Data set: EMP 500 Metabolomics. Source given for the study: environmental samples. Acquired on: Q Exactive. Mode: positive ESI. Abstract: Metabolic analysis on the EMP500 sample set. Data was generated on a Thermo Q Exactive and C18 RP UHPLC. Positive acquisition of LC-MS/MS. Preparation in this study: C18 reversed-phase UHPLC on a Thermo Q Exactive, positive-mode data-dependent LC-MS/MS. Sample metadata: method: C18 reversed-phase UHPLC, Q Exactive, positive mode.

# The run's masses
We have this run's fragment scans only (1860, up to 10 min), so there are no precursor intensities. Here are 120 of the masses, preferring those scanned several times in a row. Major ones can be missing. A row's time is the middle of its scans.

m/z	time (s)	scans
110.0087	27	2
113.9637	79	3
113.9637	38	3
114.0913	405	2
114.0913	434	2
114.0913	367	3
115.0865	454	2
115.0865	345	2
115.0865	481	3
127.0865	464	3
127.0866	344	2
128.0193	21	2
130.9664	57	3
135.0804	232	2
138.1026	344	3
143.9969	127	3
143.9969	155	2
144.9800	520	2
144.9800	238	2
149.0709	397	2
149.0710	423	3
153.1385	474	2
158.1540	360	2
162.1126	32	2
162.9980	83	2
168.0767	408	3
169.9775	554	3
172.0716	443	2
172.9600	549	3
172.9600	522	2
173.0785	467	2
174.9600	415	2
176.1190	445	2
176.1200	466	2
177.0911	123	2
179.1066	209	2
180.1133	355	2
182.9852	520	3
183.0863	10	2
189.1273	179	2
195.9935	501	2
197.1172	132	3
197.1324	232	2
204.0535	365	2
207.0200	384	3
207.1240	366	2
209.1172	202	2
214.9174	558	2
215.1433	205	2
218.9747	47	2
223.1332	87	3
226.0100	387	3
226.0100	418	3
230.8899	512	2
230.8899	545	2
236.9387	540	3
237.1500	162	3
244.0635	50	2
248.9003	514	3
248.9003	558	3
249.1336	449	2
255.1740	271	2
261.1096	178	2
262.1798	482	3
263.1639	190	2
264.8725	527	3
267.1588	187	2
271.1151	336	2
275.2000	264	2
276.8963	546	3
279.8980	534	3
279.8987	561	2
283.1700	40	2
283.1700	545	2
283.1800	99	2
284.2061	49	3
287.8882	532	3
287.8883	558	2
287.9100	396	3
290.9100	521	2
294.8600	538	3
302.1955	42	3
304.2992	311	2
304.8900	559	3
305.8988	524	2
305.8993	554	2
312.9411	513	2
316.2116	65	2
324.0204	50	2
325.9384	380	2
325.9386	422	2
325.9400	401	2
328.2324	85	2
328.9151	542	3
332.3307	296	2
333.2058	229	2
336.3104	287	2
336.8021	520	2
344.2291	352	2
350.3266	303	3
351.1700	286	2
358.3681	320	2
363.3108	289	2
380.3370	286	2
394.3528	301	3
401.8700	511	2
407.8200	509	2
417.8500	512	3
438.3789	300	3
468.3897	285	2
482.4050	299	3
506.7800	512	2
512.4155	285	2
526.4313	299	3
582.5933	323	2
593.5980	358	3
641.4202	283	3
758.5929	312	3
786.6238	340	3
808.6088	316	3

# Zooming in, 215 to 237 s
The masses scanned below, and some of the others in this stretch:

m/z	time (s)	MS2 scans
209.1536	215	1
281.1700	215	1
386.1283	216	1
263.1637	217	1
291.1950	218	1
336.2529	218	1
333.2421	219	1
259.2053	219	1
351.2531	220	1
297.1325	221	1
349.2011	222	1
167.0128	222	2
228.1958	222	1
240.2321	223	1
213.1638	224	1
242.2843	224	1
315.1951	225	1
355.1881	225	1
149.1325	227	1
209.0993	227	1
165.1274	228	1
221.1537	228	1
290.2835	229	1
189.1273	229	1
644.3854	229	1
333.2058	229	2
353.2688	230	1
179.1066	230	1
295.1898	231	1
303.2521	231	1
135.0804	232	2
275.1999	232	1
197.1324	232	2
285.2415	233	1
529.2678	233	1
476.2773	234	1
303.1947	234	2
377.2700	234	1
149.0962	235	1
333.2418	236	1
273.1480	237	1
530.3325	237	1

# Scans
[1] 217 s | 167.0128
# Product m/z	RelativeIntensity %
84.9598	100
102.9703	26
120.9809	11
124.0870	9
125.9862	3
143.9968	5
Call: Reads as calcium adduct ion (CaC5H7N2O2+).

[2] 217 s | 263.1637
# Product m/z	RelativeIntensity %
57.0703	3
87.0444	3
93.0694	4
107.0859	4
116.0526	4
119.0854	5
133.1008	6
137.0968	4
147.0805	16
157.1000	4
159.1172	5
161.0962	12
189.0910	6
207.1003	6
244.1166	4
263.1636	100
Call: Ion C16H23O3+, likely [M+H]+ of C16H22O3; structure open.
Peaks: 57.0703 C4H9+; 87.0444 C4H7O2+ (loss of C12H16O); 93.0694 C7H9+ (loss of C9H14O3); 107.0859 C8H11+ (loss of C8H12O3); 119.0854 C9H11+ (loss of C7H12O3); 133.1008 C10H13+ (loss of C6H10O3); 137.0968 C9H13O+ (loss of C7H10O2); 147.0805 C10H11O+ (loss of C6H12O2); 159.1172 C12H15+ (loss of C4H8O3); 161.0962 C11H13O+ (loss of C5H10O2); 189.0910 C12H13O2+ (loss of C4H10O); 263.1636 C16H23O3+ (precursor)

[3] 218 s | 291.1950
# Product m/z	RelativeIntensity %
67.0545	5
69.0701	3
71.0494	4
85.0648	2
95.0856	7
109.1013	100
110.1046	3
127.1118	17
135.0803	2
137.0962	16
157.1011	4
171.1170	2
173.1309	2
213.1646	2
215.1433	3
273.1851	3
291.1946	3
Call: Composition C18H27O3+; not identified further.
Peaks: 67.0545 C5H7+; 71.0494 C4H7O+; 95.0856 C7H11+ (loss of C11H16O3); 109.1013 C8H13+ (loss of C10H14O3); 127.1118 C8H15O+ (loss of C10H12O2); 137.0962 C9H13O+ (loss of C9H14O2); 157.1011 C12H13+ (loss of C6H14O3); 291.1946 C18H27O3+ (precursor)

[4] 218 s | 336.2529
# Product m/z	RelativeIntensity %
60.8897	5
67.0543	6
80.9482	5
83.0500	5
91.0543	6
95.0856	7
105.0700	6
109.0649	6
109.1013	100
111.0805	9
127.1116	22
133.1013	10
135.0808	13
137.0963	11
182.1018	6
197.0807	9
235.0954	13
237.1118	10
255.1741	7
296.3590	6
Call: Ion formula probably C20H34NO3+.
Peaks: 67.0543 C5H7+; 83.0500 C5H7O+; 91.0543 C7H7+; 95.0856 C7H11+; 105.0700 C8H9+; 109.0649 C7H9O+; 109.1013 C8H13+; 111.0805 C7H11O+; 127.1116 C8H15O+; 133.1013 C10H13+; 135.0808 C9H11O+; 137.0963 C9H13O+ (loss of C11H21NO2); 255.1741 C18H23O+

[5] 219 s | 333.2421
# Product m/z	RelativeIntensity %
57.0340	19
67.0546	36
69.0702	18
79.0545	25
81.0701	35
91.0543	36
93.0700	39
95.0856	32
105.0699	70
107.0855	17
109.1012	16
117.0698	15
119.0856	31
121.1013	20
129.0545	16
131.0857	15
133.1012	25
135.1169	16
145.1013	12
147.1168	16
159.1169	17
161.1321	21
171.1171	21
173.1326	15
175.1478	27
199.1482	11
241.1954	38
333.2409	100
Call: Composition C21H33O3+; not identified further.
Peaks: 57.0340 C3H5O+; 67.0546 C5H7+; 69.0702 C5H9+; 79.0545 C6H7+; 81.0701 C6H9+; 91.0543 C7H7+; 93.0700 C7H9+; 95.0856 C7H11+; 105.0699 C8H9+; 107.0855 C8H11+; 109.1012 C8H13+; 117.0698 C9H9+; 119.0856 C9H11+; 121.1013 C9H13+; 129.0545 C6H9O3+; 131.0857 C10H11+; 133.1012 C10H13+; 135.1169 C10H15+ (loss of C11H18O3); 145.1013 C11H13+ (loss of C10H20O3); 147.1168 C11H15+ (loss of C10H18O3); 159.1169 C12H15+ (loss of C9H18O3); 161.1321 C12H17+ (loss of C9H16O3); 171.1171 C13H15+ (loss of C8H18O3); 173.1326 C13H17+ (loss of C8H16O3); 175.1478 C13H19+ (loss of C8H14O3); 199.1482 C15H19+ (loss of C6H14O3); 241.1954 C18H25+ (loss of C3H8O3); 333.2409 C21H33O3+ (precursor)

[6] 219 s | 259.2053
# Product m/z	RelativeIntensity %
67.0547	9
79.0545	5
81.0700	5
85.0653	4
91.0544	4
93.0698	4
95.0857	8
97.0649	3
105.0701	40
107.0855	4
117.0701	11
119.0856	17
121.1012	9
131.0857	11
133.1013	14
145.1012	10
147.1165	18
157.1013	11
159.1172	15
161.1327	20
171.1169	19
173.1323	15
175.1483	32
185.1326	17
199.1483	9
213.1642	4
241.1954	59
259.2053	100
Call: Composition C18H27O+; not identified further. Class: Fatty Acyls.
Peaks: 67.0547 C5H7+ (loss of C13H20O); 79.0545 C6H7+ (loss of C12H20O); 81.0700 C6H9+ (loss of C12H18O); 85.0653 C5H9O+ (loss of C13H18); 91.0544 C7H7+ (loss of C11H20O); 93.0698 C7H9+ (loss of C11H18O); 95.0857 C7H11+ (loss of C11H16O); 97.0649 C6H9O+ (loss of C12H18); 105.0701 C8H9+ (loss of C10H18O); 107.0855 C8H11+ (loss of C10H16O); 117.0701 C9H9+ (loss of C9H18O); 119.0856 C9H11+ (loss of C9H16O); 121.1012 C9H13+ (loss of C9H14O); 131.0857 C10H11+ (loss of C8H16O); 133.1013 C10H13+ (loss of C8H14O); 145.1012 C11H13+ (loss of C7H14O); 147.1165 C11H15+ (loss of C7H12O); 157.1013 C12H13+ (loss of C6H14O); 159.1172 C12H15+ (loss of C6H12O); 161.1327 C12H17+ (loss of C6H10O); 171.1169 C13H15+ (loss of C5H12O); 173.1323 C13H17+ (loss of C5H10O); 175.1483 C13H19+ (loss of C5H8O); 185.1326 C14H17+ (loss of C4H10O); 199.1483 C15H19+ (loss of C3H8O); 213.1642 C16H21+ (loss of C2H6O); 241.1954 C18H25+ (loss of H2O); 259.2053 C18H27O+ (precursor)

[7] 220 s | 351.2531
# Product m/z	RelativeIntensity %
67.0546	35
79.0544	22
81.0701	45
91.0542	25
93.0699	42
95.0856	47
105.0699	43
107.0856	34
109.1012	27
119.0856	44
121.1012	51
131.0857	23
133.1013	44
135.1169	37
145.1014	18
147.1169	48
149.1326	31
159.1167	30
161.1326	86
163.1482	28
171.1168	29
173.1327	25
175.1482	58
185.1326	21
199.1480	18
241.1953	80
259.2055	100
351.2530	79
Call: Composition C21H35O4+; not identified further.
Peaks: 67.0546 C5H7+; 79.0544 C6H7+; 81.0701 C6H9+; 91.0542 C7H7+; 93.0699 C7H9+; 95.0856 C7H11+; 105.0699 C8H9+; 107.0856 C8H11+; 109.1012 C8H13+; 119.0856 C9H11+; 121.1012 C9H13+; 131.0857 C10H11+; 133.1013 C10H13+; 135.1169 C10H15+; 145.1014 C11H13+; 147.1169 C11H15+; 149.1326 C11H17+; 159.1167 C12H15+ (loss of C9H20O4); 161.1326 C12H17+ (loss of C9H18O4); 163.1482 C12H19+ (loss of C9H16O4); 171.1168 C13H15+; 173.1327 C13H17+ (loss of C8H18O4); 175.1482 C13H19+ (loss of C8H16O4); 185.1326 C14H17+; 241.1953 C18H25+; 259.2055 C18H27O+ (loss of C3H8O3); 351.2530 C21H35O4+ (precursor)

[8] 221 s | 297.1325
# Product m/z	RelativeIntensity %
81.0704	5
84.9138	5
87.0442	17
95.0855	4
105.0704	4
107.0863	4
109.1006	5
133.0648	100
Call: Ion C15H21O6+, likely [M+H]+ of C15H20O6; structure open.
Peaks: 81.0704 C6H9+; 87.0442 C4H7O2+; 95.0855 C7H11+; 105.0704 C8H9+ (loss of C7H12O6); 107.0863 C8H11+ (loss of C7H10O6); 109.1006 C8H13+ (loss of C7H8O6); 133.0648 C9H9O+ (loss of C6H12O5)

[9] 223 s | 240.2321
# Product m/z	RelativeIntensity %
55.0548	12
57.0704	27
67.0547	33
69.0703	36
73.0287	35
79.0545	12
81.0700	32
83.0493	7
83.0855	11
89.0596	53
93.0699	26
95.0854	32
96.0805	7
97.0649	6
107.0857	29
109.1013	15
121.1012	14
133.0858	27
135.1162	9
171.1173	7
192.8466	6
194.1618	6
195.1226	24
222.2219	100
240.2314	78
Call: Composition C15H30NO+; not identified further.
Peaks: 55.0548 C4H7+ (loss of C11H23NO); 57.0704 C4H9+ (loss of C11H21NO); 67.0547 C5H7+ (loss of C10H23NO); 69.0703 C5H9+ (loss of C10H21NO); 79.0545 C6H7+; 81.0700 C6H9+ (loss of C9H21NO); 83.0493 C5H7O+ (loss of C10H23N); 83.0855 C6H11+ (loss of C9H19NO); 93.0699 C7H9+; 95.0854 C7H11+ (loss of C8H19NO); 96.0805 C6H10N+ (loss of C9H20O); 97.0649 C6H9O+ (loss of C9H21N); 107.0857 C8H11+; 109.1013 C8H13+ (loss of C7H17NO); 121.1012 C9H13+; 222.2219 C15H28N+ (loss of H2O); 240.2314 C15H30NO+ (precursor)

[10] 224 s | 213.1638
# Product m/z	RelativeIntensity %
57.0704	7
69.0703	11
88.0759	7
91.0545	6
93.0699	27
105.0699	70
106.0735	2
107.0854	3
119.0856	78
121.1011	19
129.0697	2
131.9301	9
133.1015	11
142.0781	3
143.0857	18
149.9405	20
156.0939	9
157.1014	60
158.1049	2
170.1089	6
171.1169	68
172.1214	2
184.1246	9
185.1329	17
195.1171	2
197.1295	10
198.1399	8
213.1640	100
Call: Composition C16H21+; not identified further.
Peaks: 57.0704 C4H9+ (loss of C12H12); 69.0703 C5H9+ (loss of C11H12); 91.0545 C7H7+ (loss of C9H14); 93.0699 C7H9+ (loss of C9H12); 105.0699 C8H9+ (loss of C8H12); 119.0856 C9H11+ (loss of C7H10); 121.1011 C9H13+ (loss of C7H8); 133.1015 C10H13+ (loss of C6H8); 143.0857 C11H11+ (loss of C5H10); 156.0939 C12H12+•; 157.1014 C12H13+ (loss of C4H8); 171.1169 C13H15+ (loss of C3H6); 184.1246 C14H16+•; 185.1329 C14H17+ (loss of C2H4); 198.1399 C15H18+•; 213.1640 C16H21+ (precursor)

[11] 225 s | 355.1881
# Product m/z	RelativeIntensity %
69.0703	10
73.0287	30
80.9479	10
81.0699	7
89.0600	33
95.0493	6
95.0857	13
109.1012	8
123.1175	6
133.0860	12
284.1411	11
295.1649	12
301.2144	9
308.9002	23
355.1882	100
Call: Ion formula probably C20H28NaO4+.
Peaks: 69.0703 C5H9+; 73.0287 C3H5O2+; 81.0699 C6H9+; 95.0493 C6H7O+; 95.0857 C7H11+; 109.1012 C8H13+; 123.1175 C9H15+; 355.1882 C20H28NaO4+ (precursor)

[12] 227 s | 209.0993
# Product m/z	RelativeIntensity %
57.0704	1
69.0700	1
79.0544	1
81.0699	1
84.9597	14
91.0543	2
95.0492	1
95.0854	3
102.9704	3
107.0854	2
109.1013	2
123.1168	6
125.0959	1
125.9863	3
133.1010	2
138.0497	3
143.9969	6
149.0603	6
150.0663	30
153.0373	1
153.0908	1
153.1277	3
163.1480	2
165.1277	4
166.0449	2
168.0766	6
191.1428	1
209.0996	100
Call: Low-mass fragments fit 133.1010 C10H13+, 123.1168 C9H15+, 109.1013 C8H13+, 107.0854 C8H11+, 95.0854 C7H11+, 91.0543 C7H7+.

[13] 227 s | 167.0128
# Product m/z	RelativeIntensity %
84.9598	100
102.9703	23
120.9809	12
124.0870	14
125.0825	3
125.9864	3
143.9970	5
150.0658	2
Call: Reads as calcium adduct ion (CaC5H7N2O2+).

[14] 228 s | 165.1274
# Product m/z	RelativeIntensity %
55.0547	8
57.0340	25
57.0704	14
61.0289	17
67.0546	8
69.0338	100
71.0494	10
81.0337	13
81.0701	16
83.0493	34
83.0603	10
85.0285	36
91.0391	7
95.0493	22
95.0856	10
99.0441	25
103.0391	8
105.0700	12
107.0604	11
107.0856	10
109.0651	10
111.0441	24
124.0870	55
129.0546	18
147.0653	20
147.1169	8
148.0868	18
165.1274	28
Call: Composition C11H17O+; not identified further.
Peaks: 55.0547 C4H7+ (loss of C7H10O); 57.0340 C3H5O+ (loss of C8H12); 57.0704 C4H9+ (loss of C7H8O); 67.0546 C5H7+ (loss of C6H10O); 69.0338 C4H5O+ (loss of C7H12); 71.0494 C4H7O+ (loss of C7H10); 81.0337 C5H5O+ (loss of C6H12); 81.0701 C6H9+ (loss of C5H8O); 83.0493 C5H7O+ (loss of C6H10); 95.0493 C6H7O+ (loss of C5H10); 95.0856 C7H11+ (loss of C4H6O); 105.0700 C8H9+ (loss of C3H8O); 107.0856 C8H11+ (loss of C3H6O); 109.0651 C7H9O+ (loss of C4H8); 147.1169 C11H15+ (loss of H2O); 165.1274 C11H17O+ (precursor)

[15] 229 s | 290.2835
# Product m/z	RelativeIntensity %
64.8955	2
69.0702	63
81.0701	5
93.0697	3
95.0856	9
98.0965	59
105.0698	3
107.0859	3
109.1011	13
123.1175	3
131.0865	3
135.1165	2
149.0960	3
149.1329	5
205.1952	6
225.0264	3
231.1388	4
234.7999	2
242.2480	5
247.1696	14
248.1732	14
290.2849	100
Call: Composition C20H36N+; not identified further.
Peaks: 69.0702 C5H9+; 81.0701 C6H9+; 93.0697 C7H9+ (loss of C13H27N); 95.0856 C7H11+ (loss of C13H25N); 98.0965 C6H12N+ (loss of C14H24); 105.0698 C8H9+ (loss of C12H27N); 107.0859 C8H11+ (loss of C12H25N); 109.1011 C8H13+ (loss of C12H23N); 123.1175 C9H15+ (loss of C11H21N); 131.0865 C10H11+; 149.1329 C11H17+ (loss of C9H19N); 205.1952 C15H25+ (loss of C5H11N); 290.2849 C20H36N+ (precursor)

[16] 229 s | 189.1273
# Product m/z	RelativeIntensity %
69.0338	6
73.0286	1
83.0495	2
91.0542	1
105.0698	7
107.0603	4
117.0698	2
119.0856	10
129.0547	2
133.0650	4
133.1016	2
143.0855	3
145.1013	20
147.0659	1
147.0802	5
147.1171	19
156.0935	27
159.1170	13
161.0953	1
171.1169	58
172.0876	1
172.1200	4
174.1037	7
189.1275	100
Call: Composition C13H17O+; not identified further.
Peaks: 69.0338 C4H5O+ (loss of C9H12); 105.0698 C8H9+ (loss of C5H8O); 119.0856 C9H11+ (loss of C4H6O); 133.0650 C9H9O+ (loss of C4H8); 143.0855 C11H11+ (loss of C2H6O); 145.1013 C11H13+ (loss of C2H4O); 147.0802 C10H11O+ (loss of C3H6); 147.1171 C11H15+ (loss of C2H2O); 156.0935 C12H12+•; 159.1170 C12H15+ (loss of CH2O); 171.1169 C13H15+ (loss of H2O); 174.1037 C12H14O+•; 189.1275 C13H17O+ (precursor)

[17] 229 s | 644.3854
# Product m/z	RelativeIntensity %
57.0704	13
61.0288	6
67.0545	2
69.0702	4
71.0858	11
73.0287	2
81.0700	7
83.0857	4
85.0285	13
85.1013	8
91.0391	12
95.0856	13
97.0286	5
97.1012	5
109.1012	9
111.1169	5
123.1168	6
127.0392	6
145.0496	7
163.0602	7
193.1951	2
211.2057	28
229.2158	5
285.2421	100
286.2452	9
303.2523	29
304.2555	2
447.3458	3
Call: Ion formula probably C29H58NO14+.
Peaks: 57.0704 C4H9+; 61.0288 C2H5O2+; 69.0702 C5H9+; 71.0858 C5H11+; 81.0700 C6H9+; 85.0285 C4H5O2+; 85.1013 C6H13+; 91.0391 C3H7O3+; 95.0856 C7H11+; 97.0286 C5H5O2+; 97.1012 C7H13+; 109.1012 C8H13+; 111.1169 C8H15+; 123.1168 C9H15+; 127.0392 C6H7O3+; 145.0496 C6H9O4+; 163.0602 C6H11O5+; 211.2057 C14H27O+; 229.2158 C14H29O2+; 285.2421 C17H33O3+; 303.2523 C17H35O4+

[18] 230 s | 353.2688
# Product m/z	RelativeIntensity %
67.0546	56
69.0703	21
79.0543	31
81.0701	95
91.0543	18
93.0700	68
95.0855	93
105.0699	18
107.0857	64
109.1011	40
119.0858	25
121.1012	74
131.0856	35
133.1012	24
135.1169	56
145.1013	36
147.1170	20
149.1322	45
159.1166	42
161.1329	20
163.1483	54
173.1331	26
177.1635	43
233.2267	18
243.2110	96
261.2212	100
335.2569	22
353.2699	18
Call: Composition C21H37O4+; not identified further.
Peaks: 67.0546 C5H7+; 69.0703 C5H9+; 79.0543 C6H7+; 81.0701 C6H9+; 91.0543 C7H7+; 93.0700 C7H9+; 95.0855 C7H11+; 105.0699 C8H9+; 107.0857 C8H11+; 109.1011 C8H13+; 119.0858 C9H11+; 121.1012 C9H13+; 131.0856 C10H11+; 133.1012 C10H13+; 135.1169 C10H15+; 145.1013 C11H13+; 147.1170 C11H15+; 149.1322 C11H17+; 159.1166 C12H15+; 161.1329 C12H17+ (loss of C9H20O4); 163.1483 C12H19+ (loss of C9H18O4); 173.1331 C13H17+; 177.1635 C13H21+ (loss of C8H16O4); 233.2267 C17H29+ (loss of C4H8O4); 243.2110 C18H27+; 261.2212 C18H29O+ (loss of C3H8O3); 335.2569 C21H35O3+ (loss of H2O); 353.2699 C21H37O4+ (precursor)

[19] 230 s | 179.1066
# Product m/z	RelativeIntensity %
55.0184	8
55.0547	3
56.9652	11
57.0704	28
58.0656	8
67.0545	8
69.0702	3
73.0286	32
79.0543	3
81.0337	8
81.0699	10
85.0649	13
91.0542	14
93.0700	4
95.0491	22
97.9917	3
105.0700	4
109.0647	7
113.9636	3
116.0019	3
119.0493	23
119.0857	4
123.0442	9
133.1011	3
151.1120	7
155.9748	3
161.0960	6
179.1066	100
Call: Composition C11H15O2+; not identified further.
Peaks: 55.0184 C3H3O+ (loss of C8H12O); 55.0547 C4H7+ (loss of C7H8O2); 57.0704 C4H9+ (loss of C7H6O2); 67.0545 C5H7+ (loss of C6H8O2); 69.0702 C5H9+ (loss of C6H6O2); 73.0286 C3H5O2+ (loss of C8H10); 79.0543 C6H7+ (loss of C5H8O2); 81.0337 C5H5O+ (loss of C6H10O); 81.0699 C6H9+ (loss of C5H6O2); 85.0649 C5H9O+ (loss of C6H6O); 91.0542 C7H7+ (loss of C4H8O2); 93.0700 C7H9+ (loss of C4H6O2); 95.0491 C6H7O+ (loss of C5H8O); 105.0700 C8H9+ (loss of C3H6O2); 109.0647 C7H9O+ (loss of C4H6O); 119.0493 C8H7O+ (loss of C3H8O); 119.0857 C9H11+ (loss of C2H4O2); 123.0442 C7H7O2+ (loss of C4H8); 133.1011 C10H13+ (loss of CH2O2); 151.1120 C10H15O+ (loss of CO); 161.0960 C11H13O+ (loss of H2O); 179.1066 C11H15O2+ (precursor)

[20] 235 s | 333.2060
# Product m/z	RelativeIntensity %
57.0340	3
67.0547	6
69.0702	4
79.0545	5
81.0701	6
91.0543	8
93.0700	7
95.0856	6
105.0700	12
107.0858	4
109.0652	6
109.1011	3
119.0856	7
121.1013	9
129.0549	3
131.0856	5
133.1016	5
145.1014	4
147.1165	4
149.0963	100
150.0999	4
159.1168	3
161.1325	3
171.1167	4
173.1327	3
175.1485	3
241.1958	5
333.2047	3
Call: Composition C20H29O4+; not identified further.
Peaks: 67.0547 C5H7+; 79.0545 C6H7+; 81.0701 C6H9+; 91.0543 C7H7+; 93.0700 C7H9+; 95.0856 C7H11+; 105.0700 C8H9+; 109.0652 C7H9O+; 119.0856 C9H11+; 121.1013 C9H13+; 131.0856 C10H11+; 133.1016 C10H13+; 145.1014 C11H13+ (loss of C9H16O4); 147.1165 C11H15+ (loss of C9H14O4); 149.0963 C10H13O+ (loss of C10H16O3); 241.1958 C18H25+ (loss of C2H4O4); 333.2047 C20H29O4+ (precursor)

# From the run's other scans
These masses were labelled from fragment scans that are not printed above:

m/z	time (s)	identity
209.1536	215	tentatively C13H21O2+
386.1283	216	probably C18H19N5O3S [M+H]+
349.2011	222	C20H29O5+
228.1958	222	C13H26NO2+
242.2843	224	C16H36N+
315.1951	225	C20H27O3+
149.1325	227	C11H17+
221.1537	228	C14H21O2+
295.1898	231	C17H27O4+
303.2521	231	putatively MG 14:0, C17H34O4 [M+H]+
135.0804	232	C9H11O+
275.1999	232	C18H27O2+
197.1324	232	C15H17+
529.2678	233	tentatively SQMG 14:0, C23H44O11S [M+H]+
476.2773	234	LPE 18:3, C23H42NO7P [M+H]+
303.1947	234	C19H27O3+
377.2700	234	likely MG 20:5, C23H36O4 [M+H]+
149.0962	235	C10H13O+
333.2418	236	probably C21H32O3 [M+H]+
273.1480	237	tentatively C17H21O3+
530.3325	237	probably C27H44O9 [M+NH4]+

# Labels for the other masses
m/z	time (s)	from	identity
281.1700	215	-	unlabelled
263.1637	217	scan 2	probably C16H22O3 [M+H]+
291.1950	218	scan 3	C18H27O3+
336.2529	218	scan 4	tentatively C20H34NO3+
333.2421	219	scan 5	C21H33O3+
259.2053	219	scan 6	C18H27O+
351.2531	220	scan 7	C21H35O4+
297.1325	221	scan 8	probably C15H20O6 [M+H]+
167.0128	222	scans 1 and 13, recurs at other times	probably a calcium adduct ion (perhaps background, or a peak's tail)
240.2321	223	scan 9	C15H30NO+
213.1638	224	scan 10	C16H21+
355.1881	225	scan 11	tentatively C20H28NaO4+
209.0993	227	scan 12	unlabelled
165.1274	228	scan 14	C11H17O+
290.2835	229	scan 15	C20H36N+
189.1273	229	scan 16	C13H17O+
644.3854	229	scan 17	tentatively C29H58NO14+
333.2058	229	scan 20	C20H29O4+
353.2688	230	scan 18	C21H37O4+
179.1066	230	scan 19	C11H15O2+
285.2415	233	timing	probably [M+H-H2O]+ of the molecule that gives 303.2521 (putatively MG 14:0)

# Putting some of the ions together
- At 231 s, 2 masses probably come from one molecule, putatively MG 14:0 (C17H34O4): 303.2521 [M+H]+ and 285.2415 [M+H-H2O]+.